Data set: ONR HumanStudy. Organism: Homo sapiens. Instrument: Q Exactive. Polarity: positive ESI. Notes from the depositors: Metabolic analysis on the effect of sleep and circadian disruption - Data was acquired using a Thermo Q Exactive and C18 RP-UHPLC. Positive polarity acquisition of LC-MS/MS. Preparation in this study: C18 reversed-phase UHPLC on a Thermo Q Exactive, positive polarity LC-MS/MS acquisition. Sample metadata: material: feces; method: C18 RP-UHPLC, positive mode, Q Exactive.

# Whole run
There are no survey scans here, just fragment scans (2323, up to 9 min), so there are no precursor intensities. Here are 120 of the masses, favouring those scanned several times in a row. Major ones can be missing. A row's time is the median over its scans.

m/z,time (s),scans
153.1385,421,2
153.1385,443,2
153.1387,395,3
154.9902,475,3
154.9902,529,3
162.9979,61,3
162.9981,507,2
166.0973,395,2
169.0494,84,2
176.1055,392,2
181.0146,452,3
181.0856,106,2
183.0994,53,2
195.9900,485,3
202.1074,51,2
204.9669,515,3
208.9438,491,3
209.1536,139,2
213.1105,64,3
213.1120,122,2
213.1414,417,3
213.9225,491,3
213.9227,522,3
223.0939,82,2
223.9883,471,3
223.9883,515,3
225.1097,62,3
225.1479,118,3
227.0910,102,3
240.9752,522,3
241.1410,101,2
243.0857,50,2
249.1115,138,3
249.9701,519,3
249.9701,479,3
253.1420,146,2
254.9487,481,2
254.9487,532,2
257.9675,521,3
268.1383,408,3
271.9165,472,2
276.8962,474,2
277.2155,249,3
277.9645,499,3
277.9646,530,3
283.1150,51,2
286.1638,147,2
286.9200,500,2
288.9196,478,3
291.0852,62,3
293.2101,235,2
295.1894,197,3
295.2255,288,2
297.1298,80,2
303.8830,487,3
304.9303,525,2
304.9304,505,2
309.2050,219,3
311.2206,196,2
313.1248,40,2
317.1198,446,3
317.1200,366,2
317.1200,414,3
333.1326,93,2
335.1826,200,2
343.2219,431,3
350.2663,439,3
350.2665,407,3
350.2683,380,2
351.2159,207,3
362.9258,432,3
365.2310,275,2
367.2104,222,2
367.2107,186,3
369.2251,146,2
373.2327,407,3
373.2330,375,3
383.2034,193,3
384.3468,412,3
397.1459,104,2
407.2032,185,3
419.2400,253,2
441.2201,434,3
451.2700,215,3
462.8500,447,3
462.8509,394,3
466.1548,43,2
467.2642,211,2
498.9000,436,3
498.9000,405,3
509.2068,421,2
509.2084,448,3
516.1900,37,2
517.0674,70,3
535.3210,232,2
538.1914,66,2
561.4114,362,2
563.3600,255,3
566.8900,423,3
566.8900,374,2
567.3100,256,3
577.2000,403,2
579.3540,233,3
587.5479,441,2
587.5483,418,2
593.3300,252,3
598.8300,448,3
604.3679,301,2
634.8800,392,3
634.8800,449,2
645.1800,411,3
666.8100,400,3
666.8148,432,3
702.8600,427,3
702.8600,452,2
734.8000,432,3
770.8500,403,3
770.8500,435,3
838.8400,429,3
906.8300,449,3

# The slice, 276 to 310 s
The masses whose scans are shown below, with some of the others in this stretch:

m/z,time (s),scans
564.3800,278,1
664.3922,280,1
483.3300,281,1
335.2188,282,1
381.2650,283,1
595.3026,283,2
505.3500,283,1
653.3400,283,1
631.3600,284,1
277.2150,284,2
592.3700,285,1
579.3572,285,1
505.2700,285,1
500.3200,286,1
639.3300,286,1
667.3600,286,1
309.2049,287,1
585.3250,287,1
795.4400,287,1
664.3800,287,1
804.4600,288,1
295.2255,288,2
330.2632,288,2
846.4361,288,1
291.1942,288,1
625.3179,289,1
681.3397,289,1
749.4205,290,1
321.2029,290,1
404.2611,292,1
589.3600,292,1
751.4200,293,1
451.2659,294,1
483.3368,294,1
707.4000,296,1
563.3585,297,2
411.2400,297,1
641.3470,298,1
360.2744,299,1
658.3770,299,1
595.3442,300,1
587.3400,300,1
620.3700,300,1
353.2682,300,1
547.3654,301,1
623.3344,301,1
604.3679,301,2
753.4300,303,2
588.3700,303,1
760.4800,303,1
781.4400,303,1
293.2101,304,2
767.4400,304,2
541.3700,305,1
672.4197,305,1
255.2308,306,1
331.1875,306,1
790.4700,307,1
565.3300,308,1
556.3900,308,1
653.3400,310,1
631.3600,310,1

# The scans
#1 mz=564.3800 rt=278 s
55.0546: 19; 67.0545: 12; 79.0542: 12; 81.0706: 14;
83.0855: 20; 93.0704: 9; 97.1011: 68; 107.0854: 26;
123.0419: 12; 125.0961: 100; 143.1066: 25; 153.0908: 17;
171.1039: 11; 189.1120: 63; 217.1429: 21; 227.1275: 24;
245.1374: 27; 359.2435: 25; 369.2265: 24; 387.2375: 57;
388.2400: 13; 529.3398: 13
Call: Likely formula C28H50O10 ([M+NH4]+, ion C28H54NO10+).
Peaks:
  55.0546 C4H7+
  67.0545 C5H7+
  79.0542 C6H7+
  81.0706 C6H9+
  83.0855 C6H11+
  93.0704 C7H9+
  97.1011 C7H13+
  107.0854 C8H11+
  143.1066 C8H15O2+
  153.0908 C9H13O2+
  189.1120 C9H17O4+
  217.1429 C11H21O4+
  227.1275 C12H19O4+
  245.1374 C12H21O5+
  359.2435 C19H35O6+
  387.2375 C20H35O7+
  529.3398 C28H49O9+ (H2O + NH3 lost)

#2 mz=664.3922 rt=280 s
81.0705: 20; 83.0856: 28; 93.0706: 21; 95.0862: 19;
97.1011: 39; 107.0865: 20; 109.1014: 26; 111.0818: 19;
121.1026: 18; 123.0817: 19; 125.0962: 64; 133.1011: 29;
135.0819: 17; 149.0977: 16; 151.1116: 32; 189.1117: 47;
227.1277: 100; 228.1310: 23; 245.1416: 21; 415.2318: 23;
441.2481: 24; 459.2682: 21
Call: Composition C32H58NO13+; not identified further. A better scan would help confirm this.
Peaks:
  81.0705 C6H9+
  83.0856 C6H11+
  93.0706 C7H9+
  95.0862 C7H11+
  97.1011 C7H13+
  107.0865 C8H11+
  109.1014 C8H13+
  111.0818 C7H11O+
  133.1011 C10H13+
  151.1116 C10H15O+
  189.1117 C9H17O4+
  227.1277 C12H19O4+
  415.2318 C21H35O8+
  441.2481 C23H37O8+

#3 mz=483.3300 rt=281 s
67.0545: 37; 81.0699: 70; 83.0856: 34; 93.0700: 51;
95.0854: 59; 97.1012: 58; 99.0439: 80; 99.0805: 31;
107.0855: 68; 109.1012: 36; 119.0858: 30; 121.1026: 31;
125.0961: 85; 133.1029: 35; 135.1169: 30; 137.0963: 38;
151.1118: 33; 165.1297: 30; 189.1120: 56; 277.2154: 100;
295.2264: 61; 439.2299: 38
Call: Ion formula probably C27H47O7+. This spectrum alone may not be enough to confirm it.
Peaks:
  67.0545 C5H7+
  81.0699 C6H9+
  83.0856 C6H11+
  93.0700 C7H9+
  95.0854 C7H11+
  97.1012 C7H13+
  99.0439 C5H7O2+
  99.0805 C6H11O+
  107.0855 C8H11+
  109.1012 C8H13+
  119.0858 C9H11+
  135.1169 C10H15+
  137.0963 C9H13O+
  151.1118 C10H15O+
  189.1120 C9H17O4+
  277.2154 C18H29O2+
  295.2264 C18H31O3+

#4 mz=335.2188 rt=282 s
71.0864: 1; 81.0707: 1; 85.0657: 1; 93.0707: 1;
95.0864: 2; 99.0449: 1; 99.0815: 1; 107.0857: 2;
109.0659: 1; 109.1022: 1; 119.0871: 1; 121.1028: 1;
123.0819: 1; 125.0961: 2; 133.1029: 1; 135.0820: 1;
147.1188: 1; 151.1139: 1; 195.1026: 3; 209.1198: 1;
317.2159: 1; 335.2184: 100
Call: Likely formula C18H32O4 ([M+Na]+, ion C18H32NaO4+). Another ion of the same compound would help confirm this.
Peaks:
  71.0864 C5H11+
  81.0707 C6H9+
  85.0657 C5H9O+
  93.0707 C7H9+
  95.0864 C7H11+
  99.0449 C5H7O2+
  99.0815 C6H11O+
  107.0857 C8H11+
  109.0659 C7H9O+
  109.1022 C8H13+
  195.1026 C11H15O3+
  335.2184 C18H32NaO4+ precursor

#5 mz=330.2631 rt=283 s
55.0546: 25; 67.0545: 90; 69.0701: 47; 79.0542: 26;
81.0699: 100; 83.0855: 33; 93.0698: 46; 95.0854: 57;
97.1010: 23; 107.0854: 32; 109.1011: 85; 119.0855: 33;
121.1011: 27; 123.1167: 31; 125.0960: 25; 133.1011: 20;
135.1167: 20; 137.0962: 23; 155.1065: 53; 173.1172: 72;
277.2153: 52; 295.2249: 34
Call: Likely formula C18H32O4 ([M+NH4]+, ion C18H36NO4+).
Peaks:
  55.0546 C4H7+
  67.0545 C5H7+
  69.0701 C5H9+
  79.0542 C6H7+
  81.0699 C6H9+
  83.0855 C6H11+
  93.0698 C7H9+
  95.0854 C7H11+
  97.1010 C7H13+
  107.0854 C8H11+
  109.1011 C8H13+
  119.0855 C9H11+
  123.1167 C9H15+
  133.1011 C10H13+
  135.1167 C10H15+
  137.0962 C9H13O+
  155.1065 C9H15O2+
  173.1172 C9H17O3+
  277.2153 C18H29O2+ (2 H2O + NH3 lost)
  295.2249 C18H31O3+ (H2O + NH3 lost)

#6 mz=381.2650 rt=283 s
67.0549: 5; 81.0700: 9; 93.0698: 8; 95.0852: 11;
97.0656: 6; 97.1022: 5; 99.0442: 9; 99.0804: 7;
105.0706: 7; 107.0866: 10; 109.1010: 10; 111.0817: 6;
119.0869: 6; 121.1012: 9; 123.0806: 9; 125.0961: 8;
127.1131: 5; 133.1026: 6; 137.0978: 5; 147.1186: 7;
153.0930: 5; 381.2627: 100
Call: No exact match. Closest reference: FA 18:3;O2 ([M+H-H2O]+ 293.2111), shifted by +88.0524 (+C4H8O2). Ion formula C22H37O5+. The formula is firmer than the structure.
Peaks:
  67.0549 C5H7+
  81.0700 C6H9+
  93.0698 C7H9+
  95.0852 C7H11+
  97.0656 C6H9O+
  97.1022 C7H13+
  105.0706 C8H9+
  107.0866 C8H11+
  109.1010 C8H13+
  111.0817 C7H11O+
  119.0869 C9H11+
  133.1026 C10H13+
  381.2627 C22H37O5+ precursor

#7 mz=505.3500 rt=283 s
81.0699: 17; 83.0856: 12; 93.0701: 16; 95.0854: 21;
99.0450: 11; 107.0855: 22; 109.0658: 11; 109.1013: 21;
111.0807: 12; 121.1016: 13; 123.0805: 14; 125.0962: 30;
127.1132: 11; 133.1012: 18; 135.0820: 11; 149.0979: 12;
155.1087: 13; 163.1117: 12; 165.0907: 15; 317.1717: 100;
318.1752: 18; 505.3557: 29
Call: By mass alone: 133.1012 C10H13+, 109.1013 C8H13+, 109.0658 C7H9O+, 107.0855 C8H11+, 99.0450 C5H7O2+, 95.0854 C7H11+, 93.0701 C7H9+, 83.0856 C6H11+, 81.0699 C6H9+. No formula scored well. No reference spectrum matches.

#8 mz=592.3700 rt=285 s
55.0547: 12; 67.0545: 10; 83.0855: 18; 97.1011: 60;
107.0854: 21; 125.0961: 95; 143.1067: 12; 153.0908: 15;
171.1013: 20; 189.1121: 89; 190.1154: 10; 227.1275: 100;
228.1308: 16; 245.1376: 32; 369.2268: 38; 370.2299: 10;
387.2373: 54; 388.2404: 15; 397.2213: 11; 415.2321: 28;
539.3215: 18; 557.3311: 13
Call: Likely formula C29H50O11 ([M+NH4]+, ion C29H54NO11+).
Peaks:
  55.0547 C4H7+
  67.0545 C5H7+
  83.0855 C6H11+
  97.1011 C7H13+
  107.0854 C8H11+
  143.1067 C8H15O2+
  153.0908 C9H13O2+
  171.1013 C9H15O3+
  189.1121 C9H17O4+
  227.1275 C12H19O4+
  245.1376 C12H21O5+
  369.2268 C20H33O6+
  387.2373 C20H35O7+
  415.2321 C21H35O8+
  539.3215 C29H47O9+ (2 H2O + NH3 lost)
  557.3311 C29H49O10+ (H2O + NH3 lost)

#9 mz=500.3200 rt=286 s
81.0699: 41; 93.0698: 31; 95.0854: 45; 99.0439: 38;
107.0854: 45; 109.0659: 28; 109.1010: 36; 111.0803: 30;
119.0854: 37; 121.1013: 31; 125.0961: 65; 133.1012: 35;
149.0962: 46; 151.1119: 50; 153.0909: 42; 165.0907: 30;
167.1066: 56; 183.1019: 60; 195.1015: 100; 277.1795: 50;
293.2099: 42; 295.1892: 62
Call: Likely formula C26H42O8 ([M+NH4]+, ion C26H46NO8+).
Peaks:
  81.0699 C6H9+
  93.0698 C7H9+
  95.0854 C7H11+
  99.0439 C5H7O2+
  107.0854 C8H11+
  109.0659 C7H9O+
  109.1010 C8H13+
  111.0803 C7H11O+
  119.0854 C9H11+
  133.1012 C10H13+
  149.0962 C10H13O+
  151.1119 C10H15O+
  153.0909 C9H13O2+
  165.0907 C10H13O2+
  167.1066 C10H15O2+
  183.1019 C10H15O3+
  195.1015 C11H15O3+
  277.1795 C17H25O3+
  293.2099 C18H29O3+
  295.1892 C17H27O4+

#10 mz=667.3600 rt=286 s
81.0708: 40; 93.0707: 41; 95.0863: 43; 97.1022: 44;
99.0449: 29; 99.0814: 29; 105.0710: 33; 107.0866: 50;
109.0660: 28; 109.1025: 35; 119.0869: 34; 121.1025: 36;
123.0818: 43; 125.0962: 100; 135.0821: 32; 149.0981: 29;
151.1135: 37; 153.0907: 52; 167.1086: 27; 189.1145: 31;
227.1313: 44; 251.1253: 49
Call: By mass alone: 109.1025 C8H13+, 109.0660 C7H9O+, 107.0866 C8H11+, 99.0814 C6H11O+, 97.1022 C7H13+, 95.0863 C7H11+, 93.0707 C7H9+, 81.0708 C6H9+. No formula scored well. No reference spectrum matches.

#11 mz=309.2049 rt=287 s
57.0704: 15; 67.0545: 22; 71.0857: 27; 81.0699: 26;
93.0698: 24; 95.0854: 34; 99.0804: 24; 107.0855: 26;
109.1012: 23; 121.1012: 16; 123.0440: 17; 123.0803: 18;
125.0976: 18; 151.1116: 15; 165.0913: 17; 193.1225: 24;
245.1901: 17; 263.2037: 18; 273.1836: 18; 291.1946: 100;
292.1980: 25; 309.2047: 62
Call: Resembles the [M+H]+ spectrum of FA 18:3;O (m/z 295.2268); the precursor differs by +O -H2. Formula C18H28O4, [M+H]+. The link is tentative.
Peaks:
  57.0704 C4H9+
  67.0545 C5H7+
  71.0857 C5H11+
  81.0699 C6H9+
  93.0698 C7H9+
  95.0854 C7H11+
  99.0804 C6H11O+
  107.0855 C8H11+
  109.1012 C8H13+
  123.0440 C7H7O2+
  151.1116 C10H15O+
  165.0913 C10H13O2+
  193.1225 C12H17O2+
  273.1836 C18H25O2+ (2 H2O lost)
  291.1946 C18H27O3+ (H2O lost)
  309.2047 C18H29O4+ precursor

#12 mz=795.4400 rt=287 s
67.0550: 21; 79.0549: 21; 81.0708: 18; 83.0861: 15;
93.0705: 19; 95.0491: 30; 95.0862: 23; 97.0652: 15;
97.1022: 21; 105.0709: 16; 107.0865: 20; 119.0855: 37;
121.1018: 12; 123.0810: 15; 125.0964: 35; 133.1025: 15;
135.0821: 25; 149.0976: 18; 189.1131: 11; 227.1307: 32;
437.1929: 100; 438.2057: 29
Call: By mass alone: 119.0855 C9H11+, 107.0865 C8H11+, 97.1022 C7H13+, 95.0862 C7H11+, 93.0705 C7H9+, 83.0861 C6H11+, 81.0708 C6H9+, 79.0549 C6H7+, 67.0550 C5H7+. No formula scored well. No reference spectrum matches.

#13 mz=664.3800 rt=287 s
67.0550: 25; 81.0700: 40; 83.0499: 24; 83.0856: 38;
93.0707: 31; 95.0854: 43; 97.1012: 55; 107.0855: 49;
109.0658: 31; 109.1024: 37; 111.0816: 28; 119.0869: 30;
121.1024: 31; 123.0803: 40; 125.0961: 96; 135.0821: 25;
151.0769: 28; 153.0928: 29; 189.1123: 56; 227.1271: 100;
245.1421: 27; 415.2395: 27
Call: By mass alone: 111.0816 C7H11O+, 109.1024 C8H13+, 109.0658 C7H9O+, 107.0855 C8H11+, 97.1012 C7H13+, 95.0854 C7H11+, 93.0707 C7H9+, 83.0856 C6H11+, 81.0700 C6H9+, 67.0550 C5H7+. Candidate ion formulas, none certain: C32H59NO11P+ 0.29. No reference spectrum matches.

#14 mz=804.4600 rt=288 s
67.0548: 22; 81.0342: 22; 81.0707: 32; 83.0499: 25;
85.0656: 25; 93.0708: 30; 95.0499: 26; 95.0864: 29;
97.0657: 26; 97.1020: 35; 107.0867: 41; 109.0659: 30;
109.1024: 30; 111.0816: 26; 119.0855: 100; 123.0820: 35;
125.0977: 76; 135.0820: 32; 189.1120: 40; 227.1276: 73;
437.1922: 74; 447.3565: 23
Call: By mass alone: 119.0855 C9H11+, 111.0816 C7H11O+, 109.1024 C8H13+, 109.0659 C7H9O+, 107.0867 C8H11+, 97.1020 C7H13+, 97.0657 C6H9O+, 95.0864 C7H11+, 93.0708 C7H9+, 81.0707 C6H9+, 67.0548 C5H7+. No formula scored well. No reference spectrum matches.

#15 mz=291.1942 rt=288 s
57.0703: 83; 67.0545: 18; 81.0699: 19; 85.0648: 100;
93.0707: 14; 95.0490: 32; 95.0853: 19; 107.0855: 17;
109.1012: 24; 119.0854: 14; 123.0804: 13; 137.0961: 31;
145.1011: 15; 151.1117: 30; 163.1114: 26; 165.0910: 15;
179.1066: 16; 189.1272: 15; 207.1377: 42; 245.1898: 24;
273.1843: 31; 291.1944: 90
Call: Appears at about the same time as scan 11, and together they fit one molecule, C18H28O4, as [M+H]+ there and [M+H-H2O]+ here. So this ion is probably C18H27O3+.
Peaks:
  57.0703 C4H9+
  67.0545 C5H7+
  81.0699 C6H9+
  85.0648 C5H9O+
  93.0707 C7H9+
  95.0490 C6H7O+
  95.0853 C7H11+
  107.0855 C8H11+
  109.1012 C8H13+
  119.0854 C9H11+
  137.0961 C9H13O+
  145.1011 C11H13+
  151.1117 C10H15O+
  163.1114 C11H15O+
  165.0910 C10H13O2+
  179.1066 C11H15O2+
  189.1272 C13H17O+
  207.1377 C13H19O2+ (C5H8O lost)
  245.1898 C17H25O+ (CH2O2 lost)
  273.1843 C18H25O2+ (H2O lost)
  291.1944 C18H27O3+ precursor

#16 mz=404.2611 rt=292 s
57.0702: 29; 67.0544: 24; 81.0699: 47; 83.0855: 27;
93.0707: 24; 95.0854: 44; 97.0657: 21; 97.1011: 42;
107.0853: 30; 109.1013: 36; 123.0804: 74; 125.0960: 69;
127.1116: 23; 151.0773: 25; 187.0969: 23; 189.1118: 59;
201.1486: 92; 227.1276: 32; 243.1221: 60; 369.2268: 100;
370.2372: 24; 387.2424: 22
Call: Likely formula C20H34O7 ([M+NH4]+, ion C20H38NO7+).
Peaks:
  57.0702 C4H9+
  67.0544 C5H7+
  81.0699 C6H9+
  83.0855 C6H11+
  93.0707 C7H9+
  95.0854 C7H11+
  97.0657 C6H9O+
  97.1011 C7H13+
  107.0853 C8H11+
  109.1013 C8H13+
  127.1116 C8H15O+
  187.0969 C9H15O4+
  189.1118 C9H17O4+
  201.1486 C11H21O3+
  227.1276 C12H19O4+
  243.1221 C12H19O5+
  369.2268 C20H33O6+ (H2O + NH3 lost)

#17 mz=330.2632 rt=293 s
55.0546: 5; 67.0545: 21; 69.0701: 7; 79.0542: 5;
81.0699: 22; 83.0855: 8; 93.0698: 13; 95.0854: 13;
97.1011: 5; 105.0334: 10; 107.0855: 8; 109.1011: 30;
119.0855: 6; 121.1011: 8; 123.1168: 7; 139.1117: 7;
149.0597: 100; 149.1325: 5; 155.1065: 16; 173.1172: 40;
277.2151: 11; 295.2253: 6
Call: Likely formula C18H32O4 ([M+NH4]+, ion C18H36NO4+).
Peaks:
  55.0546 C4H7+
  67.0545 C5H7+
  69.0701 C5H9+
  79.0542 C6H7+
  81.0699 C6H9+
  83.0855 C6H11+
  93.0698 C7H9+
  95.0854 C7H11+
  97.1011 C7H13+
  105.0334 C7H5O+
  107.0855 C8H11+
  109.1011 C8H13+
  119.0855 C9H11+
  123.1168 C9H15+
  139.1117 C9H15O+
  149.0597 C9H9O2+
  149.1325 C11H17+
  155.1065 C9H15O2+
  173.1172 C9H17O3+
  277.2151 C18H29O2+ (2 H2O + NH3 lost)
  295.2253 C18H31O3+ (H2O + NH3 lost)

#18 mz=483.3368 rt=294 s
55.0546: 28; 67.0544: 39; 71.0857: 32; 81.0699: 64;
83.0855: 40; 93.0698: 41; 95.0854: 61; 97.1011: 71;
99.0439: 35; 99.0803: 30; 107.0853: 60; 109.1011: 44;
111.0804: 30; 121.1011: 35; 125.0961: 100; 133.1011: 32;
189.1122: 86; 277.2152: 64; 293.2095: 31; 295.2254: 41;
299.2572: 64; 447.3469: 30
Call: By mass alone: 133.1011 C10H13+, 109.1011 C8H13+, 97.1011 C7H13+, 95.0854 C7H11+, 93.0698 C7H9+, 83.0855 C6H11+, 81.0699 C6H9+, 71.0857 C5H11+, 67.0544 C5H7+, 55.0546 C4H7+. No formula scored well. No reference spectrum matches.

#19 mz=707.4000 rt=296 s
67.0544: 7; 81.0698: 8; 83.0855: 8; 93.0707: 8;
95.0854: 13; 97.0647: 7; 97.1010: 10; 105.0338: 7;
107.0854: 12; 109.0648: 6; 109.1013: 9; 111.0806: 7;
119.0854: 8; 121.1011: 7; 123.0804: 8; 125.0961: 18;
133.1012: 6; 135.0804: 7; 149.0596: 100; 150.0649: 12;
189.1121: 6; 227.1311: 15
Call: By mass alone: 133.1012 C10H13+, 119.0854 C9H11+, 109.1013 C8H13+, 107.0854 C8H11+, 97.1010 C7H13+, 93.0707 C7H9+, 83.0855 C6H11+, 81.0698 C6H9+, 67.0544 C5H7+. No formula scored well. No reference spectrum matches.

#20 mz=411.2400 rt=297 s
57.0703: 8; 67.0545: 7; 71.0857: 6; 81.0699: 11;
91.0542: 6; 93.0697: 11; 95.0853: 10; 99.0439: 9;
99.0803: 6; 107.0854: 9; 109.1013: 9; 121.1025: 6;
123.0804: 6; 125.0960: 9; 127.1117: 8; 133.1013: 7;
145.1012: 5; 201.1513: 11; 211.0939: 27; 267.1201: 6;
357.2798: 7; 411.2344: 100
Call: By mass alone: 145.1012 C11H13+, 133.1013 C10H13+, 109.1013 C8H13+, 107.0854 C8H11+, 91.0542 C7H7+, 81.0699 C6H9+, 71.0857 C5H11+, 67.0545 C5H7+, 57.0703 C4H9+. Commonly read as 91.0542 (benzyl or tropylium), though other structures fit. No formula scored well. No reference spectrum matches.

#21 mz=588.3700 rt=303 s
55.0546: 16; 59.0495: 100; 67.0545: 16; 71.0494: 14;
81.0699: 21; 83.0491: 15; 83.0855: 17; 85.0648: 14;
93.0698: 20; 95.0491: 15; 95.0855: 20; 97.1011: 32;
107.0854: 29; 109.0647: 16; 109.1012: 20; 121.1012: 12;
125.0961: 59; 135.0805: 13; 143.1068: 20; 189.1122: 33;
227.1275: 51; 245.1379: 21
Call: Likely formula C30H50O10 ([M+NH4]+, ion C30H54NO10+). A better scan would help confirm this.
Peaks:
  55.0546 C4H7+
  59.0495 C3H7O+
  67.0545 C5H7+
  71.0494 C4H7O+
  81.0699 C6H9+
  83.0491 C5H7O+
  83.0855 C6H11+
  85.0648 C5H9O+
  93.0698 C7H9+
  95.0491 C6H7O+
  95.0855 C7H11+
  97.1011 C7H13+
  107.0854 C8H11+
  109.0647 C7H9O+
  109.1012 C8H13+
  135.0805 C9H11O+
  143.1068 C8H15O2+
  189.1122 C9H17O4+
  227.1275 C12H19O4+
  245.1379 C12H21O5+

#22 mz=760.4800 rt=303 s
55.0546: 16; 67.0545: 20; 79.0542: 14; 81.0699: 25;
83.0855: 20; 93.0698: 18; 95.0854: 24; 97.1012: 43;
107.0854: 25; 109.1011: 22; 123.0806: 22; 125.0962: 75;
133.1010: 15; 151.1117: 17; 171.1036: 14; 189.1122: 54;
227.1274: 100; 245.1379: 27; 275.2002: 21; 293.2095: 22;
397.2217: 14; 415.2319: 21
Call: Likely formula C39H66O13 ([M+NH4]+, ion C39H70NO13+). A better scan would help confirm this.
Peaks:
  55.0546 C4H7+
  67.0545 C5H7+
  79.0542 C6H7+
  81.0699 C6H9+
  83.0855 C6H11+
  93.0698 C7H9+
  95.0854 C7H11+
  97.1012 C7H13+
  107.0854 C8H11+
  109.1011 C8H13+
  133.1010 C10H13+
  151.1117 C10H15O+
  189.1122 C9H17O4+
  227.1274 C12H19O4+
  245.1379 C12H21O5+
  275.2002 C18H27O2+
  293.2095 C18H29O3+
  397.2217 C21H33O7+
  415.2319 C21H35O8+

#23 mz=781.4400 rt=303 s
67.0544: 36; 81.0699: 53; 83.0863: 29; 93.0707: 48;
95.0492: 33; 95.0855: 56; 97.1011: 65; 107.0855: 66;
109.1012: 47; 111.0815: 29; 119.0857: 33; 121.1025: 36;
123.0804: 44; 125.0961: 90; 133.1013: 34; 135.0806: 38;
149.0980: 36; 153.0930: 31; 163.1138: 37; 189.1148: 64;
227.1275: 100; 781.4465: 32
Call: Ion formula probably C39H66NaO14+. Another ion of the same compound would help confirm this.
Peaks:
  67.0544 C5H7+
  81.0699 C6H9+
  83.0863 C6H11+
  93.0707 C7H9+
  95.0492 C6H7O+
  95.0855 C7H11+
  97.1011 C7H13+
  107.0855 C8H11+
  109.1012 C8H13+
  111.0815 C7H11O+
  119.0857 C9H11+
  133.1013 C10H13+
  135.0806 C9H11O+
  227.1275 C12H19O4+

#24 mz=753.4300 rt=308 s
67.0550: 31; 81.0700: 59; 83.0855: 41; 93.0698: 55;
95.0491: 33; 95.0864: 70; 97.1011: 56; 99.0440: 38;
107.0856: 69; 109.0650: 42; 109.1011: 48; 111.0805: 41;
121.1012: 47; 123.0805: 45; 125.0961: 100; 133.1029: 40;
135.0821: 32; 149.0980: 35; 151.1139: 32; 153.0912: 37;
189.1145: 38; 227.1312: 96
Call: By mass alone: 109.1011 C8H13+, 107.0856 C8H11+, 97.1011 C7H13+, 95.0864 C7H11+, 93.0698 C7H9+, 83.0855 C6H11+, 81.0700 C6H9+, 67.0550 C5H7+. No formula scored well. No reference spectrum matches.

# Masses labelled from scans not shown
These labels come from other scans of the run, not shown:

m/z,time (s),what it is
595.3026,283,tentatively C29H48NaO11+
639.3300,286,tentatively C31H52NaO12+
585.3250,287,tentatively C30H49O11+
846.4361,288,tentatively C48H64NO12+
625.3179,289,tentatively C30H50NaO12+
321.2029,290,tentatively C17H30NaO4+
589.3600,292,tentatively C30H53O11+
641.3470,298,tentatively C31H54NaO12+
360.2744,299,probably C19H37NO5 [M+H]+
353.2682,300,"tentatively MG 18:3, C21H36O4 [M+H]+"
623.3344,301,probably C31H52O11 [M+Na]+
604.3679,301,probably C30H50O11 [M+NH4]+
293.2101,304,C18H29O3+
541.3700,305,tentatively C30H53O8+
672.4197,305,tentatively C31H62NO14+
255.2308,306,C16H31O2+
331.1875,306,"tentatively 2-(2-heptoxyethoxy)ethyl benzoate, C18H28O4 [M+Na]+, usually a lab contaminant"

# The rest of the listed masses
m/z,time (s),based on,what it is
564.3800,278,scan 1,probably C28H50O10 [M+NH4]+
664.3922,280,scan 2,probably C32H58NO13+
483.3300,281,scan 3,tentatively C27H47O7+
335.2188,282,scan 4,probably C18H32O4 [M+Na]+
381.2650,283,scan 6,C22H37O5+
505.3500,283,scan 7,no label
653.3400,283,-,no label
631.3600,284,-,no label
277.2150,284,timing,probably [M+H-2H2O]+ of the molecule that gives 330.2632 (C18H32O4)
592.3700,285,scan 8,probably C29H50O11 [M+NH4]+
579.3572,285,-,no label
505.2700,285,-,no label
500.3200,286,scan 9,probably C26H42O8 [M+NH4]+
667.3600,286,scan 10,no label
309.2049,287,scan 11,probably C18H28O4 [M+H]+
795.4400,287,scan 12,no label
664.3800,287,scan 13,no label
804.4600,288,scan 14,no label
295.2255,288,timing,probably [M+H-H2O]+ of the molecule that gives 330.2632 (C18H32O4)
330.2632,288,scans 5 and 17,probably C18H32O4 [M+NH4]+
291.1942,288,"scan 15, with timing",probably [M+H-H2O]+ of the molecule that gives 309.2049 (C18H28O4)
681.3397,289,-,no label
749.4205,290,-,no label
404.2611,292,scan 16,probably C20H34O7 [M+NH4]+
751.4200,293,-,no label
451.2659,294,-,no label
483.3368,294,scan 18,no label
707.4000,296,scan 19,no label
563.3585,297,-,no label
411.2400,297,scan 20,no label
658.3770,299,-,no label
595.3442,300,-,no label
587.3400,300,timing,probably [M+H]+ of the molecule that gives 604.3679 (C30H50O11)
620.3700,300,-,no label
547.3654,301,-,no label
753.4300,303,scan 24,no label
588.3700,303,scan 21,probably C30H50O10 [M+NH4]+
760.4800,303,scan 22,probably C39H66O13 [M+NH4]+
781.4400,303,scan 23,tentatively C39H66NaO14+
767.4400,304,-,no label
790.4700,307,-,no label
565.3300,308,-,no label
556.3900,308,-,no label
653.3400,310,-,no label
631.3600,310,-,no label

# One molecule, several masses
- At 287 s, 2 masses probably come from one molecule, C18H28O4: 309.2049 [M+H]+ and 291.1942 [M+H-H2O]+.
- At 288 s, 3 masses probably come from one molecule, C18H32O4: 330.2632 [M+NH4]+, 295.2255 [M+H-H2O]+ and 277.2150 [M+H-2H2O]+.
- At 301 s, 2 masses probably come from one molecule, C30H50O11: 604.3679 [M+NH4]+ and 587.3400 [M+H]+.